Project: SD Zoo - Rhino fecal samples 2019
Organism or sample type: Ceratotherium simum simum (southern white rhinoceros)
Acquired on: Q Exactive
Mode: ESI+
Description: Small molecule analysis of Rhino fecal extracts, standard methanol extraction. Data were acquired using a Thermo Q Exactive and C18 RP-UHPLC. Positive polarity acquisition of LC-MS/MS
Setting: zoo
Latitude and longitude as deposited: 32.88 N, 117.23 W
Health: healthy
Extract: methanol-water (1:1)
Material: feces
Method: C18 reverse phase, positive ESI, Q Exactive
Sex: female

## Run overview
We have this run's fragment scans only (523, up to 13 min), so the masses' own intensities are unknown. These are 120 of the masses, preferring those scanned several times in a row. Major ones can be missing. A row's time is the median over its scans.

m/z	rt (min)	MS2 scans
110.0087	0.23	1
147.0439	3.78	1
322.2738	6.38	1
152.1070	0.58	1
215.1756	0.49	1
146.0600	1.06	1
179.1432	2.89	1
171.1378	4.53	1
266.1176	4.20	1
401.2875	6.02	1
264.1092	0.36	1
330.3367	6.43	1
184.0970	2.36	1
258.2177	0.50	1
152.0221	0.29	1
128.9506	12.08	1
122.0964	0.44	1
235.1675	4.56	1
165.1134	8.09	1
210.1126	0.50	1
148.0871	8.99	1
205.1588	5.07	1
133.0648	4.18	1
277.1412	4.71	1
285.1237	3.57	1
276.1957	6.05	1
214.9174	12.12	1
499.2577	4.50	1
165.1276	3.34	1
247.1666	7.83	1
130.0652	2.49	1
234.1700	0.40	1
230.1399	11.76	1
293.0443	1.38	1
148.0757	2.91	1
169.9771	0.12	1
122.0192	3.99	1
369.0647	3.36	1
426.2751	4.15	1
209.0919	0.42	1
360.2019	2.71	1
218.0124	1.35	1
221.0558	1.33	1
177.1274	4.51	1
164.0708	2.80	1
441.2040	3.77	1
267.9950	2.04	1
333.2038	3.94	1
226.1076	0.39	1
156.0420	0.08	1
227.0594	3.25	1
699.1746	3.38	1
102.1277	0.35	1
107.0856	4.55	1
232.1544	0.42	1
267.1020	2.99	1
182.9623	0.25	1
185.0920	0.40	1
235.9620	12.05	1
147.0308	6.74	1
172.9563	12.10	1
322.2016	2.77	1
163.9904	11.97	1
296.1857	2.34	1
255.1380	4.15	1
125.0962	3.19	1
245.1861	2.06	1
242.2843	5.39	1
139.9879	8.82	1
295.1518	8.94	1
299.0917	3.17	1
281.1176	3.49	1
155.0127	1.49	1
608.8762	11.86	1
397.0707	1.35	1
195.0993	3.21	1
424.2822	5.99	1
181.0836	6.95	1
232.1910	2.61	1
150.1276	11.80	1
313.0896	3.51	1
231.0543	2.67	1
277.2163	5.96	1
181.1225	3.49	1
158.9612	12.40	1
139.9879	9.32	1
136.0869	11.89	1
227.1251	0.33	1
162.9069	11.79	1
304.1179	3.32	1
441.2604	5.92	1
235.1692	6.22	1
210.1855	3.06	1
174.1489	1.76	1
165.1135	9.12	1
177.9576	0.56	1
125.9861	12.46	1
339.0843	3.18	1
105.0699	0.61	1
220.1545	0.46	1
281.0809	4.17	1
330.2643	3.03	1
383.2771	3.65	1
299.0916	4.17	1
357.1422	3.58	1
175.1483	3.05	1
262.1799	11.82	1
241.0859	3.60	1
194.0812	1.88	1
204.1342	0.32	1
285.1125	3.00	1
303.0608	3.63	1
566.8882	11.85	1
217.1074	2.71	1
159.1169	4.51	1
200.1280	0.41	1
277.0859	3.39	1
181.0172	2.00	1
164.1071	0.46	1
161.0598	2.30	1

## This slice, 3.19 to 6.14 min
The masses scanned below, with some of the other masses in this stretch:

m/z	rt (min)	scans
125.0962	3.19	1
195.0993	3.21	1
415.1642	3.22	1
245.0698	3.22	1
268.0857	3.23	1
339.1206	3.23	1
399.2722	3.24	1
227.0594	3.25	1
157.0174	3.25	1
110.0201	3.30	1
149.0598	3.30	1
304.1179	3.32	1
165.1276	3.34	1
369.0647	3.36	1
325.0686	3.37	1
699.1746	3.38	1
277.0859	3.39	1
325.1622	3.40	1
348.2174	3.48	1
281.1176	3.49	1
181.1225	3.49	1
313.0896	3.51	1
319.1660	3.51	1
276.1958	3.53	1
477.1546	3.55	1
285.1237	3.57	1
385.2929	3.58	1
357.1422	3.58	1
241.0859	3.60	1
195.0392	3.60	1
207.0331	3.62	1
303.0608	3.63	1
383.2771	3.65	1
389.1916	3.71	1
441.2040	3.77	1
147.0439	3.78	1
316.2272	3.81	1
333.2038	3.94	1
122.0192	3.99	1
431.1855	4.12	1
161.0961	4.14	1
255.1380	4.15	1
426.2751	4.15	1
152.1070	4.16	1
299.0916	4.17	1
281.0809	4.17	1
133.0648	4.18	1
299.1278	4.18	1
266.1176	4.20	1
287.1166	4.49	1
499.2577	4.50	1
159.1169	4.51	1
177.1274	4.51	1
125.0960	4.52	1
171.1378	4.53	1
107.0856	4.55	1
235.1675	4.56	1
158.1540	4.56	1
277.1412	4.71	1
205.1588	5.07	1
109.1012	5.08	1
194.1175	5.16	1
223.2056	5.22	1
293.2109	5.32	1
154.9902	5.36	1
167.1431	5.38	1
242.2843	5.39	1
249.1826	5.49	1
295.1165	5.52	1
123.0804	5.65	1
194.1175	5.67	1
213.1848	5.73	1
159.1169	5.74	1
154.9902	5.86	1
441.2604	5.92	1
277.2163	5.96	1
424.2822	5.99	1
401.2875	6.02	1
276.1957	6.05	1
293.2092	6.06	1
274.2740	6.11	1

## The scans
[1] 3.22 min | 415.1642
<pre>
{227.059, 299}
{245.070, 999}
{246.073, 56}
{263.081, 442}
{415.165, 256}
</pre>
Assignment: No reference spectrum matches. Candidate ion formulas, none certain: C16H33O8P2+ 0.15.

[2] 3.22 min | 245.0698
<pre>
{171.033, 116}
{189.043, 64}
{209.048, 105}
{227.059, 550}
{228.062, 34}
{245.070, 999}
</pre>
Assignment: Likely metal adduct ion.

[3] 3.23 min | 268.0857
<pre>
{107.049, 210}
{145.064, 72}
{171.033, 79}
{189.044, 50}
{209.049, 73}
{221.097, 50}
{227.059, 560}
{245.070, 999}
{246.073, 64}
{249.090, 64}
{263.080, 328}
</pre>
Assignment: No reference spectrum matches. No confident formula. By mass alone: 145.064 C10H9O+, 107.049 C7H7O+.

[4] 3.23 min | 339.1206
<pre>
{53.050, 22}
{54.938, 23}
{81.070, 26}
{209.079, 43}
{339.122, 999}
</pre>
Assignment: Ion formula probably C18H20NaO5+.
Peaks:
81.070 C6H9+
209.079 C9H14NaO4+ loss of C9H6O
339.122 precursor

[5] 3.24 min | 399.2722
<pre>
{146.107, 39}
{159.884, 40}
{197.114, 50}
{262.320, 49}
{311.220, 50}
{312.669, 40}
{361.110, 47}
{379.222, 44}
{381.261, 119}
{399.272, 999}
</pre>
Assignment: Ion formula probably C20H40NaO6+.
Peaks:
197.114 C9H18NaO3+
311.220 C16H32NaO4+ loss of C4H8O2
381.261 C20H38NaO5+ loss of H2O
399.272 precursor

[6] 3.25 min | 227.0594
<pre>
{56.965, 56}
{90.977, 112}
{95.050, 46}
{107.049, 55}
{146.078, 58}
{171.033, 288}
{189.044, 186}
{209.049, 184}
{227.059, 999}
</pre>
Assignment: Likely metal adduct ion. This scan alone may not settle the call.

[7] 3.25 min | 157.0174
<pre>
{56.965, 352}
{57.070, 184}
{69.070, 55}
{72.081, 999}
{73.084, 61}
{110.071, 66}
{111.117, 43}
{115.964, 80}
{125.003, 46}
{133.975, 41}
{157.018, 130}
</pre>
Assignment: Likely inorganic or metal-containing ion. This scan alone may not settle the call.

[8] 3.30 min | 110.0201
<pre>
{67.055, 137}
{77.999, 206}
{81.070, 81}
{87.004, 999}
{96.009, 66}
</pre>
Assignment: Likely inorganic or metal-containing ion. This scan alone may not settle the call.

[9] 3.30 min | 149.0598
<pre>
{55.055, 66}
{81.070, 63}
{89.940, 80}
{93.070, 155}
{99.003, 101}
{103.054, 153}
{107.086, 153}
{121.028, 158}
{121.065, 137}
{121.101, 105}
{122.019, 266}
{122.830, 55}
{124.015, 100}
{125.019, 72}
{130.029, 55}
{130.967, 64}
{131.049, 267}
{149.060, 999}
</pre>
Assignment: Ion formula C9H9O2+; adduct and structure open.

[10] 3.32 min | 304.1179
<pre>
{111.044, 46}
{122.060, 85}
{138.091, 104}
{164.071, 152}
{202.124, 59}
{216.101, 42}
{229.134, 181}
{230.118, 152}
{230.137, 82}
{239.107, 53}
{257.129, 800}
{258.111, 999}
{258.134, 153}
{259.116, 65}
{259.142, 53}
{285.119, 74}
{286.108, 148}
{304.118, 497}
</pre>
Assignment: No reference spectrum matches. No confident formula. Neutral losses: H2O to 286.108, C2H2O3 to 230.118. By mass alone: 138.091 C8H12NO+, 122.060 C7H8NO+.

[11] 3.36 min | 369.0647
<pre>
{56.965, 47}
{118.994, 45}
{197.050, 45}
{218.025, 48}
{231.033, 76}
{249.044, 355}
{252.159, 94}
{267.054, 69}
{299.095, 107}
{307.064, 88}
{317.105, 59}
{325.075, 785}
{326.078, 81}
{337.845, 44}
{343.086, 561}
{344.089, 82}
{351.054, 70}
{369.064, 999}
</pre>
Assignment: Likely metal adduct ion.

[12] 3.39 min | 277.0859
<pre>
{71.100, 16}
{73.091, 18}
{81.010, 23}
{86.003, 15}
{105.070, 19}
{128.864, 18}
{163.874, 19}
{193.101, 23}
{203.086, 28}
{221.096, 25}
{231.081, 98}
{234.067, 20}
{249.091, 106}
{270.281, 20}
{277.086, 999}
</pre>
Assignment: Ion C18H13O3+, likely [M+H]+ of C18H12O3; structure open.
Chance of each structure for C18H12O3 [M+H]+:
Tanshinone I, Cc1coc2c1C(=O)C(=O)c1c-2ccc2c(C)cccc12: 0.33
4-hydroxy-3-phenyl-9H-indeno[2,1-b]pyran-2-one, O=c1oc2c(c(O)c1-c1ccccc1)-c1ccccc1C2: 0.08
something else: 0.59
Peaks:
193.101 C15H13+ loss of C3O3
203.086 C16H11+ loss of C2H2O3
221.096 C16H13O+ loss of C2O2
231.081 C17H11O+ loss of CH2O2
234.067 C16H10O2+•
249.091 C17H13O2+ loss of CO
277.086 precursor

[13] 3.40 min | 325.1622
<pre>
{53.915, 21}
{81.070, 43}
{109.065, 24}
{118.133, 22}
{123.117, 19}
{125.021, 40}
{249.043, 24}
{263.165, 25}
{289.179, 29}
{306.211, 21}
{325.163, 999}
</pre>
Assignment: Ion formula probably C15H26NaO6+.

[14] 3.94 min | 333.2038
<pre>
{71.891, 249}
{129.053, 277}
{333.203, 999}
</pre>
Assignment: Ion formula C18H30NaO4+; adduct and structure open. Another ion of the same compound would help confirm this.
Peaks:
129.053 C4H10NaO3+
333.203 precursor

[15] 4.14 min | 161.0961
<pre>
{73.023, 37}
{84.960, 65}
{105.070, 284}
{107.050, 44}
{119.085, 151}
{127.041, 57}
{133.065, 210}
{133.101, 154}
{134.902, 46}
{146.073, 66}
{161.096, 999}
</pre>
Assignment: Ion formula C11H13O+; adduct and structure open.
Peaks:
105.070 C8H9+ loss of C3H4O
107.050 C7H7O+ loss of C4H6
119.085 C9H11+ loss of C2H2O
133.065 C9H9O+ loss of C2H4
133.101 C10H13+ loss of CO
146.073 C10H10O+•
161.096 precursor

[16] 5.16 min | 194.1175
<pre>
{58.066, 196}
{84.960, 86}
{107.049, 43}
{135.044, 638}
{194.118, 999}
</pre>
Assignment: [M]+ of C11H16NO2; best candidate, uncertain: (4-carboxyphenyl)methyl-trimethylazanium, C[N+](C)(C)Cc1ccc(C(=O)O)cc1.
Chance of each structure for C11H16NO2 [M]+:
(4-carboxyphenyl)methyl-trimethylazanium, C[N+](C)(C)Cc1ccc(C(=O)O)cc1: 0.57
(3-carboxyphenyl)methyl-trimethylazanium, C[N+](C)(C)Cc1cccc(C(=O)O)c1: 0.06
something else: 0.37
Peaks:
58.066 C3H8N+ loss of C8H8O2
107.049 C7H7O+ loss of C4H9NO
135.044 C8H7O2+ loss of C3H9N
194.118 precursor

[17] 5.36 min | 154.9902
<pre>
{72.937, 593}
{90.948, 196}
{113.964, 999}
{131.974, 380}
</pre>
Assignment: Likely inorganic or metal-containing ion.

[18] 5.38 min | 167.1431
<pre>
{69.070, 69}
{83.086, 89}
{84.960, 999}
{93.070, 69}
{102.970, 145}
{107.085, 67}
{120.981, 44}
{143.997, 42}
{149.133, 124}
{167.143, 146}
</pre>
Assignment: Ion formula C11H19O+; adduct and structure open. Much of the strong signal is not assigned to this ion.

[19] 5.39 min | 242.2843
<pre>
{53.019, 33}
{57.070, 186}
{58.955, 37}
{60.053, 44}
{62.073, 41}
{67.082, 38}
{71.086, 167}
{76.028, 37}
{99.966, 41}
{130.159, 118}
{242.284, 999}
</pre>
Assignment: Ion formula C16H36N+; adduct and structure open. Class: Organonitrogen compounds. This scan alone may not settle the call.
Peaks:
57.070 C4H9+ loss of C12H27N
71.086 C5H11+ loss of C11H25N
130.159 C8H20N+ loss of C8H16
242.284 precursor

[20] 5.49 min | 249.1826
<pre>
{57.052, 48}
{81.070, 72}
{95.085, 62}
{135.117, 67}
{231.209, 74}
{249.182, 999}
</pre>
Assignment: Ion C14H26NaO2+, likely [M+Na]+ of C14H26O2; structure open. Another ion of the same compound would help confirm this.
Peaks:
81.070 C6H9+ loss of C8H17NaO2
95.085 C7H11+ loss of C7H15NaO2
135.117 C10H15+
249.182 precursor

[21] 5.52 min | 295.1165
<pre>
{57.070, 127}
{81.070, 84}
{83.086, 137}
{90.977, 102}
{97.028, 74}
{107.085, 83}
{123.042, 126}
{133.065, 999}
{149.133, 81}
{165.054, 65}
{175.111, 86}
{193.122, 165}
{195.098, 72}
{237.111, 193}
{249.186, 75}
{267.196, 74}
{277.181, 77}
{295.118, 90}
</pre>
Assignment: Ion formula probably C15H19O6+. This scan alone may not settle the call.
Peaks:
57.070 C4H9+
81.070 C6H9+
83.086 C6H11+
97.028 C5H5O2+ loss of C10H14O4
107.085 C8H11+ loss of C7H8O6
133.065 C9H9O+ loss of C6H10O5
149.133 C11H17+ loss of C4H2O6
165.054 C9H9O3+ loss of C6H10O3
175.111 C12H15O+ loss of C3H4O5
193.122 C12H17O2+ loss of C3H2O4
295.118 precursor

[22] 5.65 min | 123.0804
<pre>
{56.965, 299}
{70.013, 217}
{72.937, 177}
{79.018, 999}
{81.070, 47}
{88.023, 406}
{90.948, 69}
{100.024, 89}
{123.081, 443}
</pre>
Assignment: Ion C8H11O+, likely [M+H]+ of C8H10O; structure open.

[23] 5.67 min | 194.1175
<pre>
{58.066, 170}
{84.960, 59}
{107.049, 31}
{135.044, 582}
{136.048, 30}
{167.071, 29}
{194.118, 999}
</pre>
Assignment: [M]+ of C11H16NO2; best candidate, uncertain: (4-carboxyphenyl)methyl-trimethylazanium, C[N+](C)(C)Cc1ccc(C(=O)O)cc1.
Chance of each structure for C11H16NO2 [M]+:
(4-carboxyphenyl)methyl-trimethylazanium, C[N+](C)(C)Cc1ccc(C(=O)O)cc1: 0.56
(3-carboxyphenyl)methyl-trimethylazanium, C[N+](C)(C)Cc1cccc(C(=O)O)c1: 0.06
something else: 0.38
Peaks:
58.066 C3H8N+ loss of C8H8O2
107.049 C7H7O+ loss of C4H9NO
135.044 C8H7O2+ loss of C3H9N
194.118 precursor

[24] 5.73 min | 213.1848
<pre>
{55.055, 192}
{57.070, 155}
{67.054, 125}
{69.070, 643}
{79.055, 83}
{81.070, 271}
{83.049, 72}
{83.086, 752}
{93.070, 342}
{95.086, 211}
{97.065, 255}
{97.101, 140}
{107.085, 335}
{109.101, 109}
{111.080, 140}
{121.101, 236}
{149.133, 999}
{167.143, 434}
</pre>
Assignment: Ion formula C13H25O2+; adduct and structure open.
Peaks:
55.055 C4H7+ loss of C9H18O2
57.070 C4H9+ loss of C9H16O2
67.054 C5H7+ loss of C8H18O2
69.070 C5H9+ loss of C8H16O2
79.055 C6H7+
81.070 C6H9+ loss of C7H16O2
83.049 C5H7O+ loss of C8H18O
83.086 C6H11+ loss of C7H14O2
93.070 C7H9+
95.086 C7H11+ loss of C6H14O2
97.065 C6H9O+ loss of C7H16O
97.101 C7H13+ loss of C6H12O2
107.085 C8H11+
109.101 C8H13+ loss of C5H12O2
111.080 C7H11O+ loss of C6H14O
149.133 C11H17+
167.143 C11H19O+ loss of C2H6O

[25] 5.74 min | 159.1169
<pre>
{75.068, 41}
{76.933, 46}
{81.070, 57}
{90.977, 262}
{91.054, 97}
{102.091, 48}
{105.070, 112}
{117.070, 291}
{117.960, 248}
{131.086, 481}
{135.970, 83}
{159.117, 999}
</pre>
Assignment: Ion C12H15+, likely [M+H-H2O]+ of C12H16O; structure open. This scan alone may not settle the call.
Chance of each structure for C12H16O [M+H-H2O]+:
1,6-dimethyl-3,4-dihydro-2H-naphthalen-1-ol, Cc1ccc2c(c1)CCCC2(C)O: 0.08
4,6-dimethyl-1,2,3,4-tetrahydronaphthalen-1-ol, Cc1ccc2c(c1)C(C)CCC2O: 0.08
2,2,4-trimethyl-1,3-dihydroinden-1-ol, Cc1cccc2c1CC(C)(C)C2O: 0.04
2,2,6-trimethyl-1,3-dihydroinden-1-ol, Cc1ccc2c(c1)C(O)C(C)(C)C2: 0.03
something else: 0.77
Peaks:
81.070 C6H9+ loss of C6H6
91.054 C7H7+ loss of C5H8
105.070 C8H9+ loss of C4H6
117.070 C9H9+ loss of C3H6
131.086 C10H11+ loss of C2H4
159.117 precursor

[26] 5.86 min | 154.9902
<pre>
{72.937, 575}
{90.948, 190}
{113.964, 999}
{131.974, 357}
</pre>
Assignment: Likely inorganic or metal-containing ion.

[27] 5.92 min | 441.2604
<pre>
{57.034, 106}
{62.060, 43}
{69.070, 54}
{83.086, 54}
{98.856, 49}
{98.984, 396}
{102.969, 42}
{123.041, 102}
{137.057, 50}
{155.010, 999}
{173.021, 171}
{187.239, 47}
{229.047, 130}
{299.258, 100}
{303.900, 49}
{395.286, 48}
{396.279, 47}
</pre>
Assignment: Tentatively the lipid LPG O-14:1 (C20H41O8P, [M+H]+).
Peaks:
57.034 C3H5O+
69.070 C5H9+
83.086 C6H11+
98.984 H4O4P+
155.010 C3H8O5P+
173.021 C3H10O6P+
229.047 C6H14O7P+
299.258 C18H35O3+ loss of C2H7O5P

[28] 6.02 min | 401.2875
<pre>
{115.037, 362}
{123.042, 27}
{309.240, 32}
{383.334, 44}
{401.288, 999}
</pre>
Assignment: Ion C20H42NaO6+, likely [M+Na]+ of C20H42O6; structure open.
Peaks:
115.037 C3H8NaO3+
309.240 C17H34NaO3+ loss of C3H8O3
401.288 precursor

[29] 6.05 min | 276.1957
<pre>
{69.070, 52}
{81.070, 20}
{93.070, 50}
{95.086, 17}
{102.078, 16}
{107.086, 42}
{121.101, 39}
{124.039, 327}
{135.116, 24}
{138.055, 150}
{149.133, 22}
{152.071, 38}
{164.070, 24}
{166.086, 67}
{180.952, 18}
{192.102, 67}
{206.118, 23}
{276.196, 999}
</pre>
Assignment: Ion C17H26NO2+, likely [M+H]+ of C17H25NO2; structure open.
Chance of each structure for C17H25NO2 [M+H]+:
CCC1Oc2cc[nH]c(=O)c2C2C(C)CC(C)CC12C: 0.20
CC1CC(C)C2c3c(ccn(O)c3=O)CC(C)C2(C)C1: 0.09
something else: 0.71
Peaks:
69.070 C5H9+
81.070 C6H9+ loss of C11H17NO2
93.070 C7H9+ loss of C10H17NO2
95.086 C7H11+ loss of C10H15NO2
107.086 C8H11+ loss of C9H15NO2
121.101 C9H13+ loss of C8H13NO2
124.039 C6H6NO2+ loss of C11H20
135.116 C10H15+ loss of C7H11NO2
138.055 C7H8NO2+ loss of C10H18
149.133 C11H17+ loss of C6H9NO2
152.071 C8H10NO2+ loss of C9H16
164.070 C9H10NO2+ loss of C8H16
166.086 C9H12NO2+ loss of C8H14
192.102 C11H14NO2+ loss of C6H12
206.118 C12H16NO2+ loss of C5H10
276.196 precursor

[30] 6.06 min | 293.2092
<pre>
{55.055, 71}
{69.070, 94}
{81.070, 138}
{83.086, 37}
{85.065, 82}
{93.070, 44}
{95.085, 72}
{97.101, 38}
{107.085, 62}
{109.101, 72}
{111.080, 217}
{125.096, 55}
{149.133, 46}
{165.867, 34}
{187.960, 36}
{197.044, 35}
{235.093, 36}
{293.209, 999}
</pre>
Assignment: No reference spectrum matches. No confident formula. By mass alone: 125.096 C8H13O+, 111.080 C7H11O+, 109.101 C8H13+, 107.085 C8H11+, 97.101 C7H13+, 95.085 C7H11+, 93.070 C7H9+, 85.065 C5H9O+, 83.086 C6H11+, 81.070 C6H9+, 69.070 C5H9+, 55.055 C4H7+.

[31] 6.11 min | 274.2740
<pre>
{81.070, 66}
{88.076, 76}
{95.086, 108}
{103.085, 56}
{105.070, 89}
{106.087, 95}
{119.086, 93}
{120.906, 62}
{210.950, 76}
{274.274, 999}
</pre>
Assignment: Ion formula C16H36NO2+; adduct and structure open.

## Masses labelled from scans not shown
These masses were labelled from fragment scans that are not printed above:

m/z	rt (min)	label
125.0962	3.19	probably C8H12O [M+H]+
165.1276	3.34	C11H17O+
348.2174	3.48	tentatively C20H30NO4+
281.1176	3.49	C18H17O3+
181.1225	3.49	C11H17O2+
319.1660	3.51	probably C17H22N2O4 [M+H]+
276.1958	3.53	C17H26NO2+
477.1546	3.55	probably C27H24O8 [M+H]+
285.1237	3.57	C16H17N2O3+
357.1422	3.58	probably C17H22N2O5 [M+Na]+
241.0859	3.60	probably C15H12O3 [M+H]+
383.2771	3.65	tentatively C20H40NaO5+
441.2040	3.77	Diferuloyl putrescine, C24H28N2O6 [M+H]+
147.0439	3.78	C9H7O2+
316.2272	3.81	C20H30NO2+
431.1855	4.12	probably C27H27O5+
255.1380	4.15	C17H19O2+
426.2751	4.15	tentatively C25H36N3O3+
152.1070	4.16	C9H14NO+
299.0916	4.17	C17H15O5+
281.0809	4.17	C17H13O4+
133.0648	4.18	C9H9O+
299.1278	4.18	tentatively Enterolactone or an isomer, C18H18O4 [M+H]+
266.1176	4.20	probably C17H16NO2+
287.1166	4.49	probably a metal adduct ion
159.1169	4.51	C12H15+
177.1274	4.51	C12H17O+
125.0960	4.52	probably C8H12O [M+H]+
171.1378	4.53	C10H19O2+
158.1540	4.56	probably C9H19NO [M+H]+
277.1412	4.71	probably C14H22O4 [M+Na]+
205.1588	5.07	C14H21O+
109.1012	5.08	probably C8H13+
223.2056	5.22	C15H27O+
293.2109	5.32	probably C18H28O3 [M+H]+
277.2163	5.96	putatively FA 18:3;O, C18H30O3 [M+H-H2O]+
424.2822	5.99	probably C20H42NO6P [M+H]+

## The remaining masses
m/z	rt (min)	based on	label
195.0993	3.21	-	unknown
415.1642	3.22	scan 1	unknown
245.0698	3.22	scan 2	probably a metal adduct ion
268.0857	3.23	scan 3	unknown
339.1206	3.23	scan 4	tentatively C18H20NaO5+
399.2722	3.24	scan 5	tentatively C20H40NaO6+
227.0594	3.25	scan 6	probably a metal adduct ion
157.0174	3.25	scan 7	probably an inorganic or metal-containing ion
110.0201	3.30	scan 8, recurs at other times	probably an inorganic or metal-containing ion (perhaps background, or a peak's tail)
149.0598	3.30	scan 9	probably C9H9O2+
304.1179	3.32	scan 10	unknown
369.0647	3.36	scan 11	probably a metal adduct ion
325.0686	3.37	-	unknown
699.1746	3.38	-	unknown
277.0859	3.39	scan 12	probably C18H12O3 [M+H]+
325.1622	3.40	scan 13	tentatively C15H26NaO6+
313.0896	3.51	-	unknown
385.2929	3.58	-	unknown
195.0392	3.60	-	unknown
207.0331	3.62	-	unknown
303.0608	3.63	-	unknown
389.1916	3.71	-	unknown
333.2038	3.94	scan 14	probably C18H30NaO4+
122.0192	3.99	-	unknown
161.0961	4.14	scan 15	C11H13O+
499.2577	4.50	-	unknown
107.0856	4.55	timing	probably [M+H-H2O]+ of the molecule that gives 125.0960 (C8H12O)
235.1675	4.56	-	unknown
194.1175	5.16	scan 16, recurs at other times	tentatively (4-carboxyphenyl)methyl-trimethylazanium, C11H16NO2 [M]+, usually a lab contaminant (perhaps background, or a peak's tail)
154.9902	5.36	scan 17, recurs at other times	probably an inorganic or metal-containing ion (perhaps background, or a peak's tail)
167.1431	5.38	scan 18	probably C11H19O+ (the spectrum may be mixed)
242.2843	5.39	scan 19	probably C16H36N+
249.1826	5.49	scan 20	probably C14H26O2 [M+Na]+
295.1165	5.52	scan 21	tentatively C15H19O6+
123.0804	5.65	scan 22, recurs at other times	probably C8H10O [M+H]+ (perhaps background, or a peak's tail)
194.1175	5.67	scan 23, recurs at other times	tentatively (4-carboxyphenyl)methyl-trimethylazanium, C11H16NO2 [M]+, usually a lab contaminant (perhaps background, or a peak's tail)
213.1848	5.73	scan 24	C13H25O2+
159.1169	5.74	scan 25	probably C12H16O [M+H-H2O]+
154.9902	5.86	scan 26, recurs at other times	probably an inorganic or metal-containing ion (perhaps background, or a peak's tail)
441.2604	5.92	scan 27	tentatively LPG O-14:1, C20H41O8P [M+H]+
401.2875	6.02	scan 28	probably C20H42O6 [M+Na]+
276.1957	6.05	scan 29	probably C17H25NO2 [M+H]+
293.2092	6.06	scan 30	unknown
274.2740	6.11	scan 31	probably C16H36NO2+

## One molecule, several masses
- At 4.52 min, 2 masses probably come from one molecule, C8H12O: 125.0960 [M+H]+ and 107.0856 [M+H-H2O]+.